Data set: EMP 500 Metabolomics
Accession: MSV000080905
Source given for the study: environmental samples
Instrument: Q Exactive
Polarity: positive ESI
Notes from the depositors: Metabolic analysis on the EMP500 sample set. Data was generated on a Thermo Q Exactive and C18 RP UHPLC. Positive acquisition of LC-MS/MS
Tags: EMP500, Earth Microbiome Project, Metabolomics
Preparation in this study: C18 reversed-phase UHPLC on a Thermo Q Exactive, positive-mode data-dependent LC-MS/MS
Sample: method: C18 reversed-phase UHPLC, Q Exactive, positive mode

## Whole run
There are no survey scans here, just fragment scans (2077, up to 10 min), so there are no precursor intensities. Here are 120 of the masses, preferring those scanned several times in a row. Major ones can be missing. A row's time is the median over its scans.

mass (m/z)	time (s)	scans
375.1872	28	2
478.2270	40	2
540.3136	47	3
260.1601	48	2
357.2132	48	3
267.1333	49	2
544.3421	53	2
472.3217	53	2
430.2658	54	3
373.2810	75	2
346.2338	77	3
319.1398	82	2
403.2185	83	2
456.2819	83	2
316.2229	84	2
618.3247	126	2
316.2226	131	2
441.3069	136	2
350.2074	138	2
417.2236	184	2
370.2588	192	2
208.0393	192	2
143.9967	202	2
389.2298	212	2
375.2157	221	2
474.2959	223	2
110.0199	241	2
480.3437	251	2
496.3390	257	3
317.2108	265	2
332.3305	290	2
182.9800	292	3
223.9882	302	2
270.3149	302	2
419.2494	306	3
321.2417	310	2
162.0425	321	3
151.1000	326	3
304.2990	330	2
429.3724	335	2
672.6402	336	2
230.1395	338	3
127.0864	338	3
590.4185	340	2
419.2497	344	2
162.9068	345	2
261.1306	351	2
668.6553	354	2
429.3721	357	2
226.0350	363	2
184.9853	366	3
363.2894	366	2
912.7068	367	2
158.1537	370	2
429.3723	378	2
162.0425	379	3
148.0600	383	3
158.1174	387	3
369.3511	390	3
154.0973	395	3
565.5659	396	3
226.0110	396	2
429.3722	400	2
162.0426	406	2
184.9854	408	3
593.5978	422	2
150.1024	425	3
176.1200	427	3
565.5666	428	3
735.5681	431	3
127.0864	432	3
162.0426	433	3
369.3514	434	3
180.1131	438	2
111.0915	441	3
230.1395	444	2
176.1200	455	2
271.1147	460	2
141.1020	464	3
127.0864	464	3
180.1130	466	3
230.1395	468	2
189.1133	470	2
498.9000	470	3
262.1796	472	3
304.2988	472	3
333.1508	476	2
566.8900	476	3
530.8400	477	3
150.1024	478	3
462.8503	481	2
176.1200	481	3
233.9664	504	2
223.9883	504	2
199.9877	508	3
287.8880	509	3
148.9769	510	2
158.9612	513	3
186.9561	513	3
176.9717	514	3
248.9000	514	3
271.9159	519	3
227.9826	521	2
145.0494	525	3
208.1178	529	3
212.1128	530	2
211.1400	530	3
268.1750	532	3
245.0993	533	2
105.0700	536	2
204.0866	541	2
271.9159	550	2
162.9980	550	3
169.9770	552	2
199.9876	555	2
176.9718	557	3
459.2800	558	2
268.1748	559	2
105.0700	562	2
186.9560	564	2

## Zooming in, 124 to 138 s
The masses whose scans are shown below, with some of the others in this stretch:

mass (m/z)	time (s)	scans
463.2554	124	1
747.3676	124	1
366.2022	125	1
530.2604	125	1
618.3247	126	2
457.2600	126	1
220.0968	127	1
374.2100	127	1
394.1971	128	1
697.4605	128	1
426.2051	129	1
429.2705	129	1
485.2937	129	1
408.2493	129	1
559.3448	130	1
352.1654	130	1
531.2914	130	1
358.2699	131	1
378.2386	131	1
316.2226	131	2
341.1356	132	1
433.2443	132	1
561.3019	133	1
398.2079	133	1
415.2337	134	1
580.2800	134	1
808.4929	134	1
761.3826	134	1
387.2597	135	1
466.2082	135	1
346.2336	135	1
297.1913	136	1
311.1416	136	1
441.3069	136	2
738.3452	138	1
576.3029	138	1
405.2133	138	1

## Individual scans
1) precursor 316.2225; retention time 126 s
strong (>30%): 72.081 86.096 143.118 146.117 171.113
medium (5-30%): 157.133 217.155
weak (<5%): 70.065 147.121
Likely formula C15H29N3O4 ([M+H]+, ion C15H30N3O4+). Estimated probability 0.95.
Peak assignments:
217.155: C10H21N2O3+ loss of C5H9NO
171.113: C8H15N2O2+
157.133: C8H17N2O+
146.117: C7H16NO2+
143.118: C7H15N2O+
86.096: C5H12N+
72.081: C4H10N+
70.065: C4H8N+

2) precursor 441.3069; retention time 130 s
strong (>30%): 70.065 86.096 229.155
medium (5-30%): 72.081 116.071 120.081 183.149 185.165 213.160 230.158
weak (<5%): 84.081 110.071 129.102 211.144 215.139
Likely formula C22H40N4O5 ([M+H]+, ion C22H41N4O5+). Estimated probability 1.00. Class: Polypeptides.
Peak assignments:
229.155: C11H21N2O3+
215.139: C10H19N2O3+
213.160: C11H21N2O2+
185.165: C10H21N2O+
183.149: C10H19N2O+
120.081: C8H10N+
116.071: C5H10NO2+
110.071: C5H8N3+
86.096: C5H12N+
72.081: C4H10N+
70.065: C4H8N+

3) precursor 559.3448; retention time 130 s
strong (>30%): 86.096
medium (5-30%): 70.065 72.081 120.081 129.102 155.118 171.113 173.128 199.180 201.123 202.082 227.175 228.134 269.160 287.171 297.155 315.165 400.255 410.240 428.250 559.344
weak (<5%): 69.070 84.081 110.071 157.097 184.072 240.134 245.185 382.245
Likely formula C25H46N6O8 ([M+H]+, ion C25H47N6O8+). Estimated probability 0.98.
Peak assignments:
559.344: C25H47N6O8+ (precursor)
428.250: C19H34N5O6+
410.240: C19H32N5O5+
400.255: C18H34N5O5+
315.165: C13H23N4O5+
287.171: C12H23N4O4+
245.185: C12H25N2O3+
240.134: C11H18N3O3+
228.134: C10H18N3O3+
227.175: C12H23N2O2+
202.082: C7H12N3O4+
201.123: C9H17N2O3+
199.180: C11H23N2O+
173.128: C8H17N2O2+
171.113: C8H15N2O2+
157.097: C7H13N2O2+
155.118: C8H15N2O+
129.102: C6H13N2O+
120.081: C8H10N+
110.071: C5H8N3+
86.096: C5H12N+
84.081: C5H10N+
72.081: C4H10N+
70.065: C4H8N+

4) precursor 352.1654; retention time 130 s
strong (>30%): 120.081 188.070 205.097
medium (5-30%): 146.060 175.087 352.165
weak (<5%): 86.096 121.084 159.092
Putatively H-phe-trp-oh (C20H21N3O3, [M+H]+): c1ccccc1CC(N)C(=O)NC(Cc1c[nH]c2ccccc12)C(=O)O.
Peak assignments:
352.165: C20H22N3O3+ (precursor)
205.097: C11H13N2O2+ from *NC(Cc1c[nH]c2ccccc12)C(=O)O
188.070: C11H10NO2+ from *C(Cc1c[nH]c2ccccc12)C(=O)O
175.087: C10H11N2O+
159.092: C10H11N2+ tryptophan immonium
146.060: C9H8NO+
120.081: C8H10N+ phenylalanine immonium
86.096: C5H12N+

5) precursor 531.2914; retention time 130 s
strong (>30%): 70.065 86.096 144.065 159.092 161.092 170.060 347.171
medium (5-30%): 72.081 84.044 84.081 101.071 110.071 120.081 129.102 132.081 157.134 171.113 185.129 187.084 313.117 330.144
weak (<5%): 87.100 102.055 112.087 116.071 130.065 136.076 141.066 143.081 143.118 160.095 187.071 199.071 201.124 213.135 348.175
Ion formula probably C26H39N6O6+. Estimated probability 0.55.
Peak assignments:
347.171: C17H23N4O4+
330.144: C17H20N3O4+
313.117: C17H17N2O4+
199.071: C8H11N2O4+
187.071: C7H11N2O4+
185.129: C9H17N2O2+
171.113: C8H15N2O2+
170.060: C11H8NO+
161.092: C6H13N2O3+
159.092: C10H11N2+
157.134: C8H17N2O+
144.065: C6H10NO3+
143.118: C7H15N2O+
136.076: C8H10NO+
132.081: C9H10N+
129.102: C6H13N2O+
120.081: C8H10N+
112.087: C5H10N3+
110.071: C5H8N3+
101.071: C4H9N2O+
86.096: C5H12N+
84.081: C5H10N+
84.044: C4H6NO+
72.081: C4H10N+
70.065: C4H8N+

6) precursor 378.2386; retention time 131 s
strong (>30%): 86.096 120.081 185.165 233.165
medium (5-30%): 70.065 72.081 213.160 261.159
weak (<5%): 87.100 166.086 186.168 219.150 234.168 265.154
Likely formula C20H31N3O4 ([M+H]+, ion C20H32N3O4+). Estimated probability 1.00.
Peak assignments:
261.159: C15H21N2O2+
233.165: C14H21N2O+
213.160: C11H21N2O2+
185.165: C10H21N2O+
120.081: C8H10N+
86.096: C5H12N+
72.081: C4H10N+
70.065: C4H8N+
Structure candidates for C20H31N3O4 [M+H]+, most likely first:
Ile-Phe-Val, CCC(C)C(N)C(=O)NC(Cc1ccccc1)C(=O)NC(C(=O)O)C(C)C, p=0.23
Leu-Phe-Val, CC(C)CC(N)C(=O)NC(Cc1ccccc1)C(=O)NC(C(=O)O)C(C)C, p=0.05
Leu-Val-Phe, CC(C)CC(N)C(=O)NC(C(=O)NC(Cc1ccccc1)C(=O)O)C(C)C, p=0.04
other, p=0.68

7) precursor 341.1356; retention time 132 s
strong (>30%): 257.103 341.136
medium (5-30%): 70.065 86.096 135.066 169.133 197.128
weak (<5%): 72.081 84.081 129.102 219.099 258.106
Ion formula probably C16H17N6O3+. Estimated probability 0.74.
Peak assignments:
341.136: C16H17N6O3+ (precursor)
257.103: C13H13N4O2+ loss of C3H4N2O
219.099: C9H11N6O+
135.066: C6H7N4+
84.081: C5H10N+
70.065: C4H8N+
Structure candidates for C16H16N6O3 [M+H]+, most likely first:
clathridimine, CN1C(=N)NC(=Nc2nc(Cc3ccc4c(c3)OCO4)cn2C)C1=O, p=0.24
Cc1noc(CNc2ncc(Cc3ccc4c(c3)OCO4)c(N)n2)n1 (in silico), p=0.05
other, p=0.71

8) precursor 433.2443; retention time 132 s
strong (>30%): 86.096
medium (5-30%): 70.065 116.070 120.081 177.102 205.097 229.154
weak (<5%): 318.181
Likely formula C22H32N4O5 ([M+H]+, ion C22H33N4O5+). A better scan would help confirm this. Estimated probability 0.91.
Peak assignments:
318.181: C17H24N3O3+
229.154: C11H21N2O3+
205.097: C11H13N2O2+
177.102: C10H13N2O+
120.081: C8H10N+
116.070: C5H10NO2+
86.096: C5H12N+
70.065: C4H8N+
Structure candidates for C22H32N4O5 [M+H]+, most likely first:
CCC(C)C(NC(=O)CN)C(=O)N1CCCC1C(=O)NC(Cc1ccccc1)C(=O)O (in silico), p=0.07
CCC(C)C(N)C(=O)NCC(=O)N1CCCC1C(=O)NC(Cc1ccccc1)C(=O)O (in silico), p=0.03
other, p=0.90

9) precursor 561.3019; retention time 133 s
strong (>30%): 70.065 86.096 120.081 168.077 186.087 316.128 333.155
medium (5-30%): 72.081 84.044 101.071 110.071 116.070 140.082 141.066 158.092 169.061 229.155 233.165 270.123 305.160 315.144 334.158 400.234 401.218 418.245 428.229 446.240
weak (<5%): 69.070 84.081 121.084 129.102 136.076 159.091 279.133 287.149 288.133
Likely formula C27H40N6O7 ([M+H]+, ion C27H41N6O7+). Estimated probability 1.00.
Peak assignments:
446.240: C22H32N5O5+
428.229: C22H30N5O4+
418.245: C21H32N5O4+
401.218: C21H29N4O4+
333.155: C16H21N4O4+
316.128: C16H18N3O4+
270.123: C15H16N3O2+
233.165: C14H21N2O+
229.155: C11H21N2O3+
186.087: C7H12N3O3+
169.061: C7H9N2O3+
168.077: C7H10N3O2+
159.091: C10H11N2+
158.092: C6H12N3O2+
141.066: C6H9N2O2+
140.082: C6H10N3O+
120.081: C8H10N+
116.070: C5H10NO2+
110.071: C5H8N3+
101.071: C4H9N2O+
86.096: C5H12N+
84.081: C5H10N+
84.044: C4H6NO+
72.081: C4H10N+
70.065: C4H8N+
Structure candidates for C27H40N6O7 [M+H]+, most likely first:
CCC(C)C(NC(=O)C(Cc1ccccc1)NC(=O)CNC(=O)C(N)CCC(N)=O)C(=O)N1CCCC1C(=O)O (in silico), p=0.20
other, p=0.80

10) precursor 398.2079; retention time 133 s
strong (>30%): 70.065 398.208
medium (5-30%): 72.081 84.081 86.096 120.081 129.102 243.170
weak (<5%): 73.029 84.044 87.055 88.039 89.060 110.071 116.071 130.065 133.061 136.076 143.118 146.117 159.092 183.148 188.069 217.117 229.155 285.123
Ion formula probably C22H28N3O4+. This ion alone may not settle the call. Estimated probability 0.60.
Peak assignments:
398.208: C22H28N3O4+ (precursor)
285.123: C16H17N2O3+
243.170: C12H23N2O3+
229.155: C11H21N2O3+
183.148: C10H19N2O+
133.061: C4H9N2O3+
129.102: C6H13N2O+
120.081: C8H10N+
116.071: C5H10NO2+
110.071: C5H8N3+
88.039: C3H6NO2+
86.096: C5H12N+
84.081: C5H10N+
84.044: C4H6NO+
73.029: C3H5O2+
72.081: C4H10N+
70.065: C4H8N+

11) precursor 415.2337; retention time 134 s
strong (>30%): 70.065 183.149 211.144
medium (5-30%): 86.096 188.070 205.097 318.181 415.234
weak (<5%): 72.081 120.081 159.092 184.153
Likely formula C22H30N4O4 ([M+H]+, ion C22H31N4O4+). Estimated probability 0.99.
Peak assignments:
415.234: C22H31N4O4+ (precursor)
318.181: C17H24N3O3+ loss of C5H7NO
211.144: C11H19N2O2+
205.097: C11H13N2O2+
188.070: C11H10NO2+
183.149: C10H19N2O+
86.096: C5H12N+
72.081: C4H10N+
70.065: C4H8N+
Structure candidates for C22H30N4O4 [M+H]+, most likely first:
CC(C)CC(NC(=O)C1CCCN1)C(=O)NC(Cc1c[nH]c2ccccc12)C(=O)O, p=0.23
CCC(C)C(NC(=O)C1CCCN1)C(=O)NC(Cc1c[nH]c2ccccc12)C(=O)O, p=0.10
other, p=0.67

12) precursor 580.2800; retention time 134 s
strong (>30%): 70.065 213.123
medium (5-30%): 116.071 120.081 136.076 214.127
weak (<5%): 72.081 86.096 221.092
Small ions: 136.076 C8H10NO+, 120.081 C8H10N+, 116.071 C5H10NO2+, 70.065 C4H8N+. Possible markers: 120.081 (phenylalanine immonium), 70.065 (proline immonium). Tentative formulas, best first: C35H38N3O5+, score 0.16. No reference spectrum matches.

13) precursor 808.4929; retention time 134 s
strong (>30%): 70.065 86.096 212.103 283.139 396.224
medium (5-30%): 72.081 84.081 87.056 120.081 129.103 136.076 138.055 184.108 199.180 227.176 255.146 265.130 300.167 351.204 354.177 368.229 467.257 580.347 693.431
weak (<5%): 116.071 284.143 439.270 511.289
Small ions: 138.055 C7H8NO2+, 136.076 C8H10NO+, 129.103 C6H13N2O+, 120.081 C8H10N+, 87.056 C3H7N2O+, 86.096 C5H12N+, 84.081 C5H10N+, 72.081 C4H10N+, 70.065 C4H8N+. Possible markers: 86.096 (leucine or isoleucine immonium), 70.065 (proline immonium). No formula scored well. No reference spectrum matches.

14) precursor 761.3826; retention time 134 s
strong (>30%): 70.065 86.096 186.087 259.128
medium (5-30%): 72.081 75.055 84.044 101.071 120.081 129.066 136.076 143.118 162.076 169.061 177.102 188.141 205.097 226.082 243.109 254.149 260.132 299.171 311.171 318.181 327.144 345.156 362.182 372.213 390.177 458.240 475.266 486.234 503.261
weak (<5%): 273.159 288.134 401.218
Small ions: 169.061 C7H9N2O3+, 143.118 C7H15N2O+, 136.076 C8H10NO+, 129.066 C5H9N2O2+, 120.081 C8H10N+, 101.071 C4H9N2O+, 86.096 C5H12N+, 84.044 C4H6NO+, 75.055 C2H7N2O+, 72.081 C4H10N+, 70.065 C4H8N+. Possible markers: 120.081 (phenylalanine immonium), 86.096 (leucine or isoleucine immonium), 70.065 (proline immonium). No formula scored well. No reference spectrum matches.

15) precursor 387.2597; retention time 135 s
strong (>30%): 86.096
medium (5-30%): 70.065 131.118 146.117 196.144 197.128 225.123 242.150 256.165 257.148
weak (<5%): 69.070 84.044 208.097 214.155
Likely formula C18H34N4O5 ([M+H]+, ion C18H35N4O5+). Estimated probability 0.93.
Peak assignments:
257.148: C12H21N2O4+
256.165: C12H22N3O3+
242.150: C11H20N3O3+
225.123: C11H17N2O3+
214.155: C10H20N3O2+
208.097: C11H14NO3+
197.128: C10H17N2O2+
196.144: C10H18N3O+
146.117: C7H16NO2+
131.118: C6H15N2O+
86.096: C5H12N+
70.065: C4H8N+

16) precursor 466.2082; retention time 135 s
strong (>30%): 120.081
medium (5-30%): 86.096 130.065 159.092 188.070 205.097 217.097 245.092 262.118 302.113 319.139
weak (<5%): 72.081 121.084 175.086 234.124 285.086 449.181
[M+H]+ of C24H27N5O5; a weak lead is NC(=O)CC(NC(=O)C(N)Cc1ccccc1)C(=O)NC(Cc1c[nH]c2ccccc12)C(=O)O or something close to it. Estimated probability 0.61. Class: Polypeptides.
Peak assignments:
319.139: C15H19N4O4+
302.113: C15H16N3O4+
262.118: C13H16N3O3+
245.092: C13H13N2O3+
234.124: C12H16N3O2+
217.097: C12H13N2O2+
205.097: C11H13N2O2+
188.070: C11H10NO2+
159.092: C10H11N2+
130.065: C9H8N+
120.081: C8H10N+
86.096: C5H12N+

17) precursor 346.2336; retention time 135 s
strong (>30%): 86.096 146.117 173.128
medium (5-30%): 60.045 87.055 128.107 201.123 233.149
Likely formula C16H31N3O5 ([M+H]+, ion C16H32N3O5+). Estimated probability 0.99.
Peak assignments:
233.149: C10H21N2O4+
201.123: C9H17N2O3+
173.128: C8H17N2O2+
146.117: C7H16NO2+
128.107: C7H14NO+
87.055: C3H7N2O+
86.096: C5H12N+
60.045: C2H6NO+

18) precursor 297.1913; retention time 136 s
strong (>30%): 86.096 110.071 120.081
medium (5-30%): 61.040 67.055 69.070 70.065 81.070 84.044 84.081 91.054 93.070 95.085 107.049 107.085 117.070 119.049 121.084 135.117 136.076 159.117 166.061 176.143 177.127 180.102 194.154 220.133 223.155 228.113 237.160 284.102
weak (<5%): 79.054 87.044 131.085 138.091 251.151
Tentative formulas, best first: C14H25N4O3+, score 0.52. Top candidate: [M+H]+ of C14H24N4O3. Assuming C14H25N4O3+: assigned ions: 251.151 C12H19N4O2+, 237.160 C13H21N2O2+, 223.155 C11H19N4O+, 220.133 C13H18NO2+, 194.154 C12H20NO+, 180.102 C10H14NO2+, 177.127 C12H17O+, 176.143 C12H18N+, 166.061 C7H8N3O2+, 159.117 C12H15+, 138.091 C8H12NO+, 136.076 C8H10NO+, 135.117 C10H15+, 131.085 C10H11+, 120.081 C8H10N+, 119.049 C8H7O+, 117.070 C9H9+, 110.071 C5H8N3+, 107.085 C8H11+, 107.049 C7H7O+, 95.085 C7H11+, 93.070 C7H9+, 91.054 C7H7+, 87.044 C4H7O2+, 86.096 C5H12N+, 84.081 C5H10N+, 84.044 C4H6NO+, 81.070 C6H9+, 79.054 C6H7+, 70.065 C4H8N+, 69.070 C5H9+, 67.055 C5H7+. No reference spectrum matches.

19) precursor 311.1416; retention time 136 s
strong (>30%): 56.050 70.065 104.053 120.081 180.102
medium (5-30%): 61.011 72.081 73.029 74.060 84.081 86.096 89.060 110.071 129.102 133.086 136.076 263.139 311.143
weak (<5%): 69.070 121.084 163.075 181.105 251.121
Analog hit: H-Met-Phe-OH | CSCCC(N)C(=O)NC(Cc1ccccc1)C(=O)O | [M+H]+ | delta +14.0157 | +CH2. That gives C15H22N2O3S ([M+H]+). Treat the relationship as a lead only.
Peak assignments:
311.143: C15H23N2O3S+ (precursor)
263.139: C14H19N2O3+ loss of CH4S
251.121: C13H19N2OS+ loss of C2H4O2
180.102: C10H14NO2+
120.081: C8H10N+
104.053: C4H10NS+
86.096: C5H12N+
84.081: C5H10N+
74.060: C3H8NO+
72.081: C4H10N+
70.065: C4H8N+
61.011: C2H5S+
56.050: C3H6N+

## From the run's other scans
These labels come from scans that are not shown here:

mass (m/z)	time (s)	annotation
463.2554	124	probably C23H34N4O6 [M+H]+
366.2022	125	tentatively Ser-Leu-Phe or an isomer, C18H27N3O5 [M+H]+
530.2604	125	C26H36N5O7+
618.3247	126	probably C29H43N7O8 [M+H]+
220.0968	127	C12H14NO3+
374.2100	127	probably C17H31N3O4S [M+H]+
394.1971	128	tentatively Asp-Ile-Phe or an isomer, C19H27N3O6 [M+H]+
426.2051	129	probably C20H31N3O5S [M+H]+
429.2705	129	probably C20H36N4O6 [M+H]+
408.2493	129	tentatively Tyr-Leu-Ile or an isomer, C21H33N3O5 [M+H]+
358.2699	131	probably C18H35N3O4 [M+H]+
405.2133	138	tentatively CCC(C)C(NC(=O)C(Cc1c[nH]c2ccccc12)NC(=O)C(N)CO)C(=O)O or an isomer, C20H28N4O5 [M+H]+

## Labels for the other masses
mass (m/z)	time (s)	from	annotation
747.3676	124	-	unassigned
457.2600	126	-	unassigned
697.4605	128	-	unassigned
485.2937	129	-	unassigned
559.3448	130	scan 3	probably C25H46N6O8 [M+H]+
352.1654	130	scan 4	putatively H-phe-trp-oh, C20H21N3O3 [M+H]+
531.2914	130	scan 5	tentatively C26H39N6O6+
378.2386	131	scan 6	probably C20H31N3O4 [M+H]+
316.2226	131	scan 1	probably C15H29N3O4 [M+H]+
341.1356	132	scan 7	tentatively C16H17N6O3+
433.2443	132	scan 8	probably C22H32N4O5 [M+H]+
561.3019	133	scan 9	probably C27H40N6O7 [M+H]+
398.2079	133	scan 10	tentatively C22H28N3O4+
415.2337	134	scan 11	probably C22H30N4O4 [M+H]+
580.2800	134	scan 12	unassigned
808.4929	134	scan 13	unassigned
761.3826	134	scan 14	unassigned
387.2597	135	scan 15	probably C18H34N4O5 [M+H]+
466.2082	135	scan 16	tentatively NC(=O)CC(NC(=O)C(N)Cc1ccccc1)C(=O)NC(Cc1c[nH]c2ccccc12)C(=O)O or an isomer, C24H27N5O5 [M+H]+
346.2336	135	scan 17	probably C16H31N3O5 [M+H]+
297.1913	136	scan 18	unassigned
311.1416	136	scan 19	probably C15H22N2O3S [M+H]+
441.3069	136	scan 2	probably C22H40N4O5 [M+H]+
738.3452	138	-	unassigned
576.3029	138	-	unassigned